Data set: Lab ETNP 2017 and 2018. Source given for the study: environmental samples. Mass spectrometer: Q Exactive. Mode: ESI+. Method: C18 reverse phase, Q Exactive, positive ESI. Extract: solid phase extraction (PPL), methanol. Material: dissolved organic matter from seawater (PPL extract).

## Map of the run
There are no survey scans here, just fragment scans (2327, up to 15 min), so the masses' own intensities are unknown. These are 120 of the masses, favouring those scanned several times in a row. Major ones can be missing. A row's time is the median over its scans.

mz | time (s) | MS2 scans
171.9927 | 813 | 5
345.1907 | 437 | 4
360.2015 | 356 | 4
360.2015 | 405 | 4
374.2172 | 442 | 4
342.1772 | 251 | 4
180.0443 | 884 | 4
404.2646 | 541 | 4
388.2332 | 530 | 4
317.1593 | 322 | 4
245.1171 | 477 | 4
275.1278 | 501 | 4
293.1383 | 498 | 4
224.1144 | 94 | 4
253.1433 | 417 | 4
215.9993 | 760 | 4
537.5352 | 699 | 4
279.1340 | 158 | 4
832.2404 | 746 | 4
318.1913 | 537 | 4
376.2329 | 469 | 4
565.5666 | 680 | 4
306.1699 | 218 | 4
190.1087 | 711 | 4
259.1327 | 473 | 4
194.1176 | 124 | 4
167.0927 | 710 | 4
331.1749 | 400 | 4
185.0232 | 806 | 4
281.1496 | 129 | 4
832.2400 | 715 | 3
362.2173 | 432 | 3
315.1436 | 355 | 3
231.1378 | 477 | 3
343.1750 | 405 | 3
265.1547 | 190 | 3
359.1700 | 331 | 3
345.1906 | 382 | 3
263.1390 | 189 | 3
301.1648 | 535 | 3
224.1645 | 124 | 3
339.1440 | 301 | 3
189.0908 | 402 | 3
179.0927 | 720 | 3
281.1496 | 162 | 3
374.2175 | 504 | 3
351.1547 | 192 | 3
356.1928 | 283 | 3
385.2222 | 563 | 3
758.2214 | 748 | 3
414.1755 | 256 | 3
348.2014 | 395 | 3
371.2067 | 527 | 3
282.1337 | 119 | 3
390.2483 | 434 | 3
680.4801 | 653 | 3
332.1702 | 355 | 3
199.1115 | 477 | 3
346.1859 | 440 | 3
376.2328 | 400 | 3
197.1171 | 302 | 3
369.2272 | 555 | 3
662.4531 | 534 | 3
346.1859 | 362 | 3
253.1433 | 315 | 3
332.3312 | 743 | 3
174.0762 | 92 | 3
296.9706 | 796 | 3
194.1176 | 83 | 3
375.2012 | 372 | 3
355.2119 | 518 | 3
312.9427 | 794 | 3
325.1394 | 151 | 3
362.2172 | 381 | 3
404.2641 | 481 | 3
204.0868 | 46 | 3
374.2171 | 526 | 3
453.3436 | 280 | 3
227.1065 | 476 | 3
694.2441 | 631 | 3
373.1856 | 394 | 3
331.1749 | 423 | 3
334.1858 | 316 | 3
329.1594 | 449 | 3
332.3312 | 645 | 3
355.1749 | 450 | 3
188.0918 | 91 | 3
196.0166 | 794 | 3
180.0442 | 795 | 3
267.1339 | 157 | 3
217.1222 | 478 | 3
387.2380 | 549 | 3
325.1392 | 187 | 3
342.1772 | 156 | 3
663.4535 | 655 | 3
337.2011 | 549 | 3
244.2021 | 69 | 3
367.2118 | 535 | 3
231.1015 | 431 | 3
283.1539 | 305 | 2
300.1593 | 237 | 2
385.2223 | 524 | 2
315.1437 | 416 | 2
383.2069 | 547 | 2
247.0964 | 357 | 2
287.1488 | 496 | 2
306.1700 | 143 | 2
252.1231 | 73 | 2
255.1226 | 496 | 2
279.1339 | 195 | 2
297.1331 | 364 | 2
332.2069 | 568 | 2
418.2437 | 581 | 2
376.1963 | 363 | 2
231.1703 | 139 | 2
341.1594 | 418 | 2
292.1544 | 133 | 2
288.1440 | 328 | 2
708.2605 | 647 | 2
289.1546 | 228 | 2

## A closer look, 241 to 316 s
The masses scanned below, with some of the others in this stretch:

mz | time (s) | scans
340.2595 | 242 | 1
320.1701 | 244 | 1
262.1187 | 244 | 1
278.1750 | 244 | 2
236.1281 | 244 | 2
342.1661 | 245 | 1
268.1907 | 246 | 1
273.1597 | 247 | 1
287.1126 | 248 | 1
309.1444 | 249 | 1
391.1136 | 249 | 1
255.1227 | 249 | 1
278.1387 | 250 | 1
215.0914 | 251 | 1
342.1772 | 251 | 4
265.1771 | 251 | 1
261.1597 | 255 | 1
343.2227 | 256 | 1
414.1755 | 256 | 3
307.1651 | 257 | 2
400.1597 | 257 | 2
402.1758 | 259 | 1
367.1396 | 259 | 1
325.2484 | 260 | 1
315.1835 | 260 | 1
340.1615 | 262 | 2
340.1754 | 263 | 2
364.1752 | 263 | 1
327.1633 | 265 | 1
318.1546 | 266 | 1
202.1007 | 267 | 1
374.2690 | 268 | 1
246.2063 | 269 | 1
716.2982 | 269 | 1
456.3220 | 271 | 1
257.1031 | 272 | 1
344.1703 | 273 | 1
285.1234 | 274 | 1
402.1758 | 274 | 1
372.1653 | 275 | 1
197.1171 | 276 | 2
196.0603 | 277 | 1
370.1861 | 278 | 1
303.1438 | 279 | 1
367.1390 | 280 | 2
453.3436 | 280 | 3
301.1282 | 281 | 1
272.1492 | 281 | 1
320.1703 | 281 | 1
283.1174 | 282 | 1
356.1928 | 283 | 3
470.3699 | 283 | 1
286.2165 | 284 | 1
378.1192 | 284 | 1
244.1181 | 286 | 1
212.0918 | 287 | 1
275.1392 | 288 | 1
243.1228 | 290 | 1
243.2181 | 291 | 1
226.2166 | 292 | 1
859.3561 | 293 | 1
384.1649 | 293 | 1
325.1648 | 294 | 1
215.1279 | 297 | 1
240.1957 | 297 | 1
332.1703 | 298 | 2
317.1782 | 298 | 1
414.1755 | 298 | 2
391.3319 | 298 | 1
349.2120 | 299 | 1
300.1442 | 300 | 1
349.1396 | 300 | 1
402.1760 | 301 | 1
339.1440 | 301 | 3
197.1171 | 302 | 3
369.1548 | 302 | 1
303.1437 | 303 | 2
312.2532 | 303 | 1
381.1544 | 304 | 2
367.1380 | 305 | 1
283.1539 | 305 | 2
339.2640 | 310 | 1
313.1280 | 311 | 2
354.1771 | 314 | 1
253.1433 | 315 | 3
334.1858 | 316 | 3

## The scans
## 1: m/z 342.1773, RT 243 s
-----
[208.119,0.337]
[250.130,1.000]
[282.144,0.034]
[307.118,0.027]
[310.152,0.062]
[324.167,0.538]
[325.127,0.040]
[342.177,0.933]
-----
Ion formula probably C14H24N5O5+. Confidence 0.55.
Fragment ions:
- 342.177: C14H24N5O5+ (precursor)
- 324.167: C14H22N5O4+ (H2O lost)
- 310.152: C13H20N5O4+ (CH4O lost)
- 250.130: C11H16N5O2+ (C3H8O3 lost)
- 208.119: C9H14N5O+ (C5H10O4 lost)

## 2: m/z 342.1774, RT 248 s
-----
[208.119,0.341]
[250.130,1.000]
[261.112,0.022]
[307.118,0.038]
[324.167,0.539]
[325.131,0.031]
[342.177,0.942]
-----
Ion formula probably C14H24N5O5+. Confidence 0.55.
Fragment ions:
- 342.177: C14H24N5O5+ (precursor)
- 324.167: C14H22N5O4+ (H2O lost)
- 250.130: C11H16N5O2+ (C3H8O3 lost)
- 208.119: C9H14N5O+ (C5H10O4 lost)

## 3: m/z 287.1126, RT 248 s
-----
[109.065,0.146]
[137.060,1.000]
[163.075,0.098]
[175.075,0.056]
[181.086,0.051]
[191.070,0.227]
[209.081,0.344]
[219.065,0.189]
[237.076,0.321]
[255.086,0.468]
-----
Ion C13H19O7+, likely [M+H]+ of C13H18O7; structure open. Confidence 0.98.
Fragment ions:
- 255.086: C12H15O6+ (CH4O lost)
- 237.076: C12H13O5+
- 219.065: C12H11O4+
- 209.081: C11H13O4+ (C2H6O3 lost)
- 191.070: C11H11O3+
- 181.086: C10H13O3+ (C3H6O4 lost)
- 175.075: C11H11O2+
- 163.075: C10H11O2+ (C3H8O5 lost)
- 137.060: C8H9O2+ (C5H10O5 lost)
- 109.065: C7H9O+ (C6H10O6 lost)

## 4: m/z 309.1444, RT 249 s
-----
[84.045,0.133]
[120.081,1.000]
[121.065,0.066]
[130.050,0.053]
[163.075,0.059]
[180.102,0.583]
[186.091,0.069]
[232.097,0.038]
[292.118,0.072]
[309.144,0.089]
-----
Composition C15H21N2O5+; not identified further. Confidence 1.00. Likely class: Carboxylic acids and derivatives.
Fragment ions:
- 309.144: C15H21N2O5+ (precursor)
- 292.118: C15H18NO5+ (NH3 lost)
- 186.091: C12H12NO+ (C3H9NO4 lost)
- 180.102: C10H14NO2+ (C5H7NO3 lost)
- 163.075: C10H11O2+ (C5H10N2O3 lost)
- 130.050: C5H8NO3+ (C10H13NO2 lost)
- 121.065: C8H9O+ (C7H12N2O4 lost)
- 120.081: C8H10N+ (C7H11NO5 lost)
- 84.045: C4H6NO+

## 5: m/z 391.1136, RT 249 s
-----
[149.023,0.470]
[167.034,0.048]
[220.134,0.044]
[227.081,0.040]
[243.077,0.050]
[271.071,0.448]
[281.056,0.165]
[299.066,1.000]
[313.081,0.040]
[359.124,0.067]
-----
Ion C18H19N2O8+, likely [M+H]+ of C18H18N2O8; structure open. Confidence 0.92.
Fragment ions:
- 313.081: C16H13N2O5+ (C2H6O3 lost)
- 299.066: C15H11N2O5+ (C3H8O3 lost)
- 281.056: C15H9N2O4+
- 271.071: C14H11N2O4+ (C4H8O4 lost)
- 243.077: C13H11N2O3+ (C5H8O5 lost)
- 227.081: C13H11N2O2+ (C5H8O6 lost)
- 167.034: C8H7O4+
- 149.023: C8H5O3+

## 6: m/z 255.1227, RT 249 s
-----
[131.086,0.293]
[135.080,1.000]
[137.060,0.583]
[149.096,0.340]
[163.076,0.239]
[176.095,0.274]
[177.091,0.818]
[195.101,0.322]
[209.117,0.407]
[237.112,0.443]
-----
Ion C13H19O5+, likely [M+H]+ of C13H18O5; structure open. Confidence 0.79.
Fragment ions:
- 237.112: C13H17O4+ (H2O lost)
- 209.117: C12H17O3+ (CH2O2 lost)
- 195.101: C11H15O3+ (C2H4O2 lost)
- 177.091: C11H13O2+ (C2H6O3 lost)
- 163.076: C10H11O2+ (C3H8O3 lost)
- 149.096: C10H13O+ (C3H6O4 lost)
- 137.060: C8H9O2+ (C5H10O3 lost)
- 135.080: C9H11O+ (C4H8O4 lost)
- 131.086: C10H11+ (C3H8O5 lost)

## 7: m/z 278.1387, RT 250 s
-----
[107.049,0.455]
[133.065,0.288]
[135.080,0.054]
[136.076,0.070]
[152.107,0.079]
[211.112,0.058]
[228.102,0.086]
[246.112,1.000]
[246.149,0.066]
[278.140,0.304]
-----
Ion C15H20NO4+, likely [M+H]+ of C15H19NO4; structure open. Confidence 0.71.
Fragment ions:
- 278.140: C15H20NO4+ (precursor)
- 246.112: C14H16NO3+ (CH4O lost)
- 228.102: C14H14NO2+
- 152.107: C9H14NO+ (C6H6O3 lost)
- 136.076: C8H10NO+ (C7H10O3 lost)
- 135.080: C9H11O+ (C6H9NO3 lost)
- 133.065: C9H9O+ (C6H11NO3 lost)
- 107.049: C7H7O+ (C8H13NO3 lost)

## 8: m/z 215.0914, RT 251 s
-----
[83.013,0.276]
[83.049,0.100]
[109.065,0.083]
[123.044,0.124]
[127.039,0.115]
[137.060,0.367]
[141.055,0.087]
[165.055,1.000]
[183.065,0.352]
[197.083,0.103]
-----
Ion C10H15O5+, likely [M+H]+ of C10H14O5; structure open. Confidence 0.86.
Fragment ions:
- 183.065: C9H11O4+ (CH4O lost)
- 165.055: C9H9O3+
- 141.055: C7H9O3+ (C3H6O2 lost)
- 137.060: C8H9O2+ (C2H6O3 lost)
- 127.039: C6H7O3+ (C4H8O2 lost)
- 123.044: C7H7O2+ (C3H8O3 lost)
- 109.065: C7H9O+ (C3H6O4 lost)
- 83.049: C5H7O+ (C5H8O4 lost)
- 83.013: C4H3O2+ (C6H12O3 lost)

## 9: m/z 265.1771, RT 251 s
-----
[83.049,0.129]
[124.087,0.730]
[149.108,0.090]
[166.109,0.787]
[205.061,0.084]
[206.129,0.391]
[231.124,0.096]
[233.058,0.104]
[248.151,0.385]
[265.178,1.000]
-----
Mass differences fit NH3 to 248.151. Candidate ion formulas, none certain: C12H21N6O+ 0.79. If right, neutral C12H20N6O, [M+H]+. If C12H21N6O+: assigned ions: 248.151 C12H18N5O+, 206.129 C11H16N3O+, 166.109 C7H12N5+, 149.108 C9H13N2+, 124.087 C6H10N3+, 83.049 C5H7O+. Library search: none.

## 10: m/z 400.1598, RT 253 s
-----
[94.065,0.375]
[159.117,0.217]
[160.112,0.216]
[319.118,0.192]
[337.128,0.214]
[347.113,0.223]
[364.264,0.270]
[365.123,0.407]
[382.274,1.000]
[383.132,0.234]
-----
Composition C18H26NO9+; not identified further. Confidence 0.99.
Fragment ions:
- 365.123: C18H21O8+ (H2O + NH3 lost)
- 347.113: C18H19O7+ (2 H2O + NH3 lost)
- 337.128: C17H21O7+ (CH5NO2 lost)
- 319.118: C17H19O6+
- 160.112: C11H14N+
- 159.117: C12H15+

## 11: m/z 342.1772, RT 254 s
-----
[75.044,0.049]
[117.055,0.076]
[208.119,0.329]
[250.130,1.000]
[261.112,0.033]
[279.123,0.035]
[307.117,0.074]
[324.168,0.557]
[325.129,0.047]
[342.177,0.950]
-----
Ion formula probably C14H24N5O5+. Confidence 0.55.
Fragment ions:
- 342.177: C14H24N5O5+ (precursor)
- 324.168: C14H22N5O4+ (H2O lost)
- 250.130: C11H16N5O2+ (C3H8O3 lost)
- 208.119: C9H14N5O+ (C5H10O4 lost)
- 117.055: C5H9O3+
- 75.044: C3H7O2+

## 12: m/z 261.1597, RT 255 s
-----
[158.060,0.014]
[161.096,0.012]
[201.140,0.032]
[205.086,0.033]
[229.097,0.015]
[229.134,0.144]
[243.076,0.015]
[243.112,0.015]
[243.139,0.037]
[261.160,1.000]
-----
Ion formula probably C15H21N2O2+. This ion alone may not settle the call.

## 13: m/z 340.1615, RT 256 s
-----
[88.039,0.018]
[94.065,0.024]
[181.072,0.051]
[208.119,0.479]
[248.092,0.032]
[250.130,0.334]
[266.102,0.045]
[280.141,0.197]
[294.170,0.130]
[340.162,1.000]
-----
Mass differences fit C2H4O2 to 280.141, C5H8O4 to 208.119. Formula: undetermined. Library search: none.

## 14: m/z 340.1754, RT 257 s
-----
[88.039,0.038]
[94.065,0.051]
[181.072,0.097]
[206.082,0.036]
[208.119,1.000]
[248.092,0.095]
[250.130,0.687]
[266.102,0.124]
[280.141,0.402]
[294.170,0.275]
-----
Composition C17H26NO6+; not identified further. A better scan would help confirm this.

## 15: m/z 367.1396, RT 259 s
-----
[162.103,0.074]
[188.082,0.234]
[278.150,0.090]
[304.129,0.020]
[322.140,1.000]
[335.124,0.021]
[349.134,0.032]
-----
Ion formula probably C18H23O8+. A better scan would help confirm this.

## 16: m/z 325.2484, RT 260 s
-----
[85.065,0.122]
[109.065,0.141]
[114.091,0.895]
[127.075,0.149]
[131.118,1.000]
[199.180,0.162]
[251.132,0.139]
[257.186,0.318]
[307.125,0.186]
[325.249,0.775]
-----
Composition C18H33N2O3+; not identified further. Confidence 1.00.
Fragment ions:
- 325.249: C18H33N2O3+ (precursor)
- 257.186: C13H25N2O3+ (C5H8 lost)
- 199.180: C11H23N2O+ (C7H10O2 lost)
- 131.118: C6H15N2O+ (C12H18O2 lost)
- 127.075: C7H11O2+ (C11H22N2O lost)
- 114.091: C6H12NO+
- 109.065: C7H9O+
- 85.065: C5H9O+

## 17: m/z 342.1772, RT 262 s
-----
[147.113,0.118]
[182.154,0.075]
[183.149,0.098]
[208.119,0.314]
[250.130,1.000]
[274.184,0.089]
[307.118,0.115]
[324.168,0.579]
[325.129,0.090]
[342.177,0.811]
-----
Ion formula probably C14H24N5O5+. Confidence 0.55.
Fragment ions:
- 342.177: C14H24N5O5+ (precursor)
- 250.130: C11H16N5O2+ (C3H8O3 lost)
- 208.119: C9H14N5O+ (C5H10O4 lost)
- 183.149: C10H19N2O+ (C4H5N3O4 lost)
- 182.154: C11H20NO+ (C3H4N4O4 lost)
- 147.113: C6H15N2O2+ (C8H9N3O3 lost)

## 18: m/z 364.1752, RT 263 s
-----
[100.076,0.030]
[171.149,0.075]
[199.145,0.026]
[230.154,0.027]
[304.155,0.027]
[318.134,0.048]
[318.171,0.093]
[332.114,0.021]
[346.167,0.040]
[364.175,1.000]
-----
Composition C19H26NO6+; not identified further. Confidence 1.00.
Fragment ions:
- 364.175: C19H26NO6+ (precursor)
- 318.171: C18H24NO4+ (CH2O2 lost)
- 318.134: C17H20NO5+ (C2H6O lost)
- 304.155: C17H22NO4+ (C2H4O2 lost)
- 230.154: C15H20NO+ (C4H6O5 lost)
- 100.076: C5H10NO+

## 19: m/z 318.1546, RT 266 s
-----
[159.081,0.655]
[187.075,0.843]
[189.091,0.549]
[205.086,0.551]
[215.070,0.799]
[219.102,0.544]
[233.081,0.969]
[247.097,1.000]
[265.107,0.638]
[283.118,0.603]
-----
Ion C14H24NO7+, likely [M+NH4]+ of C14H20O7; structure open. Confidence 1.00.
Fragment ions:
- 283.118: C14H19O6+ (H2O + NH3 lost)
- 265.107: C14H17O5+ (2 H2O + NH3 lost)
- 247.097: C14H15O4+
- 233.081: C13H13O4+
- 219.102: C13H15O3+
- 215.070: C13H11O3+
- 205.086: C12H13O3+
- 189.091: C12H13O2+
- 187.075: C12H11O2+
- 159.081: C11H11O+

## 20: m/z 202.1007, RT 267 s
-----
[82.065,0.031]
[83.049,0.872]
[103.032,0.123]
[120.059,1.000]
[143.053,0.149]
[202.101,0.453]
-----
Ion C8H16N3OS+, likely [M+H]+ of C8H15N3OS; structure open. Confidence 0.94.
Fragment ions:
- 202.101: C8H16N3OS+ (precursor)
- 143.053: C7H11OS+ (CH5N3 lost)
- 120.059: C3H10N3S+ (C5H6O lost)
- 103.032: C3H7N2S+ (C5H9NO lost)
- 83.049: C5H7O+ (C3H9N3S lost)

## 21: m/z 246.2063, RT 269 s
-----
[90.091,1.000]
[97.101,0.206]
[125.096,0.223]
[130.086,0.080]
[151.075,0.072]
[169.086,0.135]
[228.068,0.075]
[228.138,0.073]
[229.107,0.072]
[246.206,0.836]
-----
Composition C13H28NO3+; not identified further. Confidence 0.98.
Fragment ions:
- 246.206: C13H28NO3+ (precursor)
- 130.086: C6H12NO2+ (C7H16O lost)
- 125.096: C8H13O+
- 97.101: C7H13+ (C6H15NO3 lost)
- 90.091: C4H12NO+ (C9H16O2 lost)

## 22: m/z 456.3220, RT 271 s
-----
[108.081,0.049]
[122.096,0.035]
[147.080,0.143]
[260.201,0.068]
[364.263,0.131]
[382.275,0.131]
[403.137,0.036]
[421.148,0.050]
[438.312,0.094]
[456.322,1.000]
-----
Ion C27H42N3O3+, likely [M+H]+ of C27H41N3O3; structure open. Confidence 0.85.
Fragment ions:
- 456.322: C27H42N3O3+ (precursor)
- 438.312: C27H40N3O2+ (H2O lost)
- 382.275: C25H36NO2+ (C2H6N2O lost)
- 364.263: C25H34NO+ (C2H8N2O2 lost)
- 260.201: C17H26NO+ (C10H16N2O2 lost)
- 147.080: C10H11O+
- 122.096: C8H12N+
- 108.081: C7H10N+

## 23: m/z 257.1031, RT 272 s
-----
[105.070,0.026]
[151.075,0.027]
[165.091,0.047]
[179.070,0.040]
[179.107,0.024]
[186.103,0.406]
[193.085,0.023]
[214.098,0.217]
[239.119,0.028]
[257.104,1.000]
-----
C13H13N4O2+ fits the precursor's mass; [M+H]+ of C13H12N4O2. Structure not assigned.
Fragment ions:
- 257.104: C13H13N4O2+ (precursor)
- 214.098: C12H12N3O+ (HNCO lost)
- 186.103: C11H12N3+ (C2HNO2 lost)
- 151.075: C9H11O2+ (C4H2N4 lost)
- 105.070: C8H9+ (C5H4N4O2 lost)

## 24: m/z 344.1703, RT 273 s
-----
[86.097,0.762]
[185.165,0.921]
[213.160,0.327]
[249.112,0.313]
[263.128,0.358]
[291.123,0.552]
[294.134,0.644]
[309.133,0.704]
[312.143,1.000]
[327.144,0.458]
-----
Composition C16H26NO7+; not identified further. Confidence 0.99.
Fragment ions:
- 327.144: C16H23O7+ (NH3 lost)
- 312.143: C15H22NO6+ (CH4O lost)
- 309.133: C16H21O6+ (H2O + NH3 lost)
- 294.134: C15H20NO5+
- 291.123: C16H19O5+ (2 H2O + NH3 lost)
- 263.128: C15H19O4+
- 249.112: C14H17O4+

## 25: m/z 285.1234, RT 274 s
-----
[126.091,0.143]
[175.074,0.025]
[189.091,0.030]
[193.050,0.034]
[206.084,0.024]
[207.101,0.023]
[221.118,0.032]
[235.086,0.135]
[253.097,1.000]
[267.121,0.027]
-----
Ion C16H17N2O3+, likely [M+H]+ of C16H16N2O3; structure open. Confidence 0.96.
Fragment ions:
- 253.097: C15H13N2O2+ (CH4O lost)
- 235.086: C15H11N2O+
- 126.091: C7H12NO+ (C9H5NO2 lost)

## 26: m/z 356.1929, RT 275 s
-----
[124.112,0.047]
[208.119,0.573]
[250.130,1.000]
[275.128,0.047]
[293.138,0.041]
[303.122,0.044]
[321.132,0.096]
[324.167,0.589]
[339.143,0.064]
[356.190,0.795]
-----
Mass differences fit CH4O to 324.167. Formula: undetermined. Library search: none.

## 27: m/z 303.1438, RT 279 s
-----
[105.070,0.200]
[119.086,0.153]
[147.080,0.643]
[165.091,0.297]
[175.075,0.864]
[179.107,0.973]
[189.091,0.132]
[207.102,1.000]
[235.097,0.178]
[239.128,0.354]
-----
Ion C14H23O7+, likely [M+H]+ of C14H22O7; structure open. Confidence 0.99.
Fragment ions:
- 239.128: C13H19O4+ (CH2O2 + H2O lost)
- 235.097: C13H15O4+
- 207.102: C12H15O3+
- 189.091: C12H13O2+
- 179.107: C11H15O2+ (C3H8O5 lost)
- 175.075: C11H11O2+
- 165.091: C10H13O2+ (C4H10O5 lost)
- 147.080: C10H11O+
- 119.086: C9H11+ (C5H12O7 lost)
- 105.070: C8H9+ (C6H14O7 lost)

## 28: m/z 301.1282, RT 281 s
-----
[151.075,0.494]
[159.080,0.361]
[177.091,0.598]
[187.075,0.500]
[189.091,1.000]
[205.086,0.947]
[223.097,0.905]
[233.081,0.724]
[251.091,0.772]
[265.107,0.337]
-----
Composition C14H21O7+; not identified further. Confidence 1.00.
Fragment ions:
- 265.107: C14H17O5+ (2 H2O lost)
- 251.091: C13H15O5+
- 233.081: C13H13O4+
- 223.097: C12H15O4+ (C2H6O3 lost)
- 205.086: C12H13O3+
- 189.091: C12H13O2+
- 187.075: C12H11O2+
- 177.091: C11H13O2+ (C3H8O5 lost)
- 159.080: C11H11O+
- 151.075: C9H11O2+ (C5H10O5 lost)

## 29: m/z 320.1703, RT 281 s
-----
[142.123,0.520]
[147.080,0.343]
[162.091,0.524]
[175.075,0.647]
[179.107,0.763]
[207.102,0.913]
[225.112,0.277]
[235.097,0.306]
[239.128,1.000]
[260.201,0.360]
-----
Appears at about the same time as scan 27, and the two masses fit one molecule, C14H22O7, as [M+H]+ there and [M+NH4]+ here. So this ion is probably C14H26NO7+.
Fragment ions:
- 239.128: C13H19O4+
- 235.097: C13H15O4+
- 225.112: C12H17O4+
- 207.102: C12H15O3+
- 179.107: C11H15O2+
- 175.075: C11H11O2+
- 162.091: C10H12NO+
- 147.080: C10H11O+

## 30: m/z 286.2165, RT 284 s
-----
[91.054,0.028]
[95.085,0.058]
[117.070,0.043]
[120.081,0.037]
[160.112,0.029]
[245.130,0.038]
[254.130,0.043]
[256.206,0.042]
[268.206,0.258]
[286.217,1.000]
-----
Composition C19H28NO+; not identified further. Confidence 1.00.
Fragment ions:
- 286.217: C19H28NO+ (precursor)
- 268.206: C19H26N+ (H2O lost)
- 256.206: C18H26N+ (CH2O lost)
- 160.112: C11H14N+ (C8H14O lost)
- 120.081: C8H10N+ (C11H18O lost)
- 117.070: C9H9+ (C10H19NO lost)
- 95.085: C7H11+ (C12H17NO lost)
- 91.054: C7H7+ (C12H21NO lost)

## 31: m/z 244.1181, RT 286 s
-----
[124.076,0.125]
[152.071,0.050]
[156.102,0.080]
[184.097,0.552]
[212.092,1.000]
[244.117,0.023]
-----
Composition C11H18NO5+; not identified further. Confidence 1.00. Likely class: Carboxylic acids and derivatives.
Fragment ions:
- 244.117: C11H18NO5+ (precursor)
- 212.092: C10H14NO4+ (CH4O lost)
- 184.097: C9H14NO3+ (C2H4O2 lost)
- 156.102: C8H14NO2+ (C3H4O3 lost)
- 152.071: C8H10NO2+ (C3H8O3 lost)
- 124.076: C7H10NO+ (C4H8O4 lost)

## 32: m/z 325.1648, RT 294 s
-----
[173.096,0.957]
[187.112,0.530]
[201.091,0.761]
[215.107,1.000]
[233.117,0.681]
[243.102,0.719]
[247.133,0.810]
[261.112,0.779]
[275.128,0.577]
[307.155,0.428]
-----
Mass differences fit H2O to 307.155. Candidate ion formulas, none certain: C17H25O6+ 0.87. If right, neutral C17H24O6, [M+H]+. If C17H25O6+: assigned ions: 275.128 C16H19O4+, 261.112 C15H17O4+, 247.133 C15H19O3+, 243.102 C15H15O3+, 233.117 C14H17O3+, 215.107 C14H15O2+, 187.112 C13H15O+, 173.096 C12H13O+. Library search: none.

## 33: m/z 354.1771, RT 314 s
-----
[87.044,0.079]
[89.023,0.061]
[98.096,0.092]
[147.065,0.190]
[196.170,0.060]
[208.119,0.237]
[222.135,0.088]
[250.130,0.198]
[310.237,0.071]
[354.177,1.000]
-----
Mass differences fit C5H8O4 to 222.135, C6H10O4 to 208.119. Low-mass fragments fit 147.065 C6H11O4+, 98.096 C6H12N+, 89.023 C3H5O3+, 87.044 C4H7O2+. Formula: undetermined. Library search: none.

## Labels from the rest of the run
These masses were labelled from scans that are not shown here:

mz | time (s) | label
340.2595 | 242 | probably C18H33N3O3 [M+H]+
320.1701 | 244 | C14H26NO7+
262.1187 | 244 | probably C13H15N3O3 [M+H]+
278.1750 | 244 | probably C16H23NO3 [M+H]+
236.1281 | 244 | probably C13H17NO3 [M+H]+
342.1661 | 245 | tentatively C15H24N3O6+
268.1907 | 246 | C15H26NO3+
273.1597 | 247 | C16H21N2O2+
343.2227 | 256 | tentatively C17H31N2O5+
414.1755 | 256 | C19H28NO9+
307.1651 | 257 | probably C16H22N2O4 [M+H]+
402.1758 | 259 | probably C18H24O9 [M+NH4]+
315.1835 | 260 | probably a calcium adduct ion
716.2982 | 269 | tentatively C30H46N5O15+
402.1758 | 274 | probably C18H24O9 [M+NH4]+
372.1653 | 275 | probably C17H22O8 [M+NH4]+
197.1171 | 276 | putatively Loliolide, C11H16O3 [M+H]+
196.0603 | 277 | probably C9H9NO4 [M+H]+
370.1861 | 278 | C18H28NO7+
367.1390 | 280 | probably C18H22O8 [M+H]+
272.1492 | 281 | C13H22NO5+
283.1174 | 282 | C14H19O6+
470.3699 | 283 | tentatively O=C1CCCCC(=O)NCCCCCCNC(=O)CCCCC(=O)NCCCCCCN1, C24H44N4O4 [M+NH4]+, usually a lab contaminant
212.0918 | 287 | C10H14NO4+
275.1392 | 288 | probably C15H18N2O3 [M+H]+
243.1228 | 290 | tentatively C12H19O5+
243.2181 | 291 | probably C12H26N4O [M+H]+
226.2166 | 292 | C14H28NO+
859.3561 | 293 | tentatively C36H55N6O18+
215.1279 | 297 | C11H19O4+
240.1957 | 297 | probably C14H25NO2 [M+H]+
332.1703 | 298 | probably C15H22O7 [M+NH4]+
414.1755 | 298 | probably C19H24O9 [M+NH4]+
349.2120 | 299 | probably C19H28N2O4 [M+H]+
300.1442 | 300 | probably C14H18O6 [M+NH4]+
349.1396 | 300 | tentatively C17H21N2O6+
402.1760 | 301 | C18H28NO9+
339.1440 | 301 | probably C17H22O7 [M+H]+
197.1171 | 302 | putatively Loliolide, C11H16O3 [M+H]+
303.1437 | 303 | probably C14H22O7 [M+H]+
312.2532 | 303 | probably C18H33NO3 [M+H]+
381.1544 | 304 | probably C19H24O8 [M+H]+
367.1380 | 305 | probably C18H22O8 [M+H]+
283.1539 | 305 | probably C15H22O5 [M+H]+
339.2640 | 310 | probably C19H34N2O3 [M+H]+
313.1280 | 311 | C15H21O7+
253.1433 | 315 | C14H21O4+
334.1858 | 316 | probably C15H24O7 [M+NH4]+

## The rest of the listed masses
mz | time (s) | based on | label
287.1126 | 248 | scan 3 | probably C13H18O7 [M+H]+
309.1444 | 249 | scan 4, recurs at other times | C15H21N2O5+ (perhaps background, or a peak's tail)
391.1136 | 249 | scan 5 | probably C18H18N2O8 [M+H]+
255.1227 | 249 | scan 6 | probably C13H18O5 [M+H]+
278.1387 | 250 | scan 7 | probably C15H19NO4 [M+H]+
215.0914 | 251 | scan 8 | probably C10H14O5 [M+H]+
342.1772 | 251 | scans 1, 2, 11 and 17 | tentatively C14H24N5O5+
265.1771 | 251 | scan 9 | unlabelled
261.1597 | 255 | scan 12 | tentatively C15H21N2O2+
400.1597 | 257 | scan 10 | C18H26NO9+
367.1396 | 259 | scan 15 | tentatively C18H23O8+
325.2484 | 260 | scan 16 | C18H33N2O3+
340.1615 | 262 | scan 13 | unlabelled
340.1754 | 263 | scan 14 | probably C17H26NO6+
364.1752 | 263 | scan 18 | C19H26NO6+
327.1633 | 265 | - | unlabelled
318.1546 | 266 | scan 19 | probably C14H20O7 [M+NH4]+
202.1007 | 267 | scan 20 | probably C8H15N3OS [M+H]+
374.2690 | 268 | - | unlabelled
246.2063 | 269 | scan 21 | C13H28NO3+
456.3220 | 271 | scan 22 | probably C27H41N3O3 [M+H]+
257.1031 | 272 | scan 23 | probably C13H12N4O2 [M+H]+
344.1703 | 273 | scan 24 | C16H26NO7+
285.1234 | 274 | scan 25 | probably C16H16N2O3 [M+H]+
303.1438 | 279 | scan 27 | probably C14H22O7 [M+H]+
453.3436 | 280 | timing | probably [M+H]+ of the molecule that gives 470.3699 (tentatively O=C1CCCCC(=O)NCCCCCCNC(=O)CCCCC(=O)NCCCCCCN1), usually a lab contaminant
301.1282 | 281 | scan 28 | C14H21O7+
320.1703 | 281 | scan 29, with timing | probably [M+NH4]+ of the molecule that gives 303.1438 (C14H22O7)
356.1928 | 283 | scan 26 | unlabelled
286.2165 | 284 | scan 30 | C19H28NO+
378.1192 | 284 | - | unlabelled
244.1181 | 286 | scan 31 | C11H18NO5+
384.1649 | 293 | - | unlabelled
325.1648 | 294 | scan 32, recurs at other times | unlabelled (perhaps background, or a peak's tail)
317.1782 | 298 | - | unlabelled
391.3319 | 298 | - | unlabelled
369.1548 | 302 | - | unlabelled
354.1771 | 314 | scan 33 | unlabelled

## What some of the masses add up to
- At 279 s, 2 masses probably come from one molecule, C14H22O7: 303.1438 [M+H]+ and 320.1703 [M+NH4]+.
- At 283 s, 2 masses probably come from one molecule, tentatively O=C1CCCCC(=O)NCCCCCCNC(=O)CCCCC(=O)NCCCCCCN1 (C24H44N4O4), usually a lab contaminant: 470.3699 [M+NH4]+ and 453.3436 [M+H]+.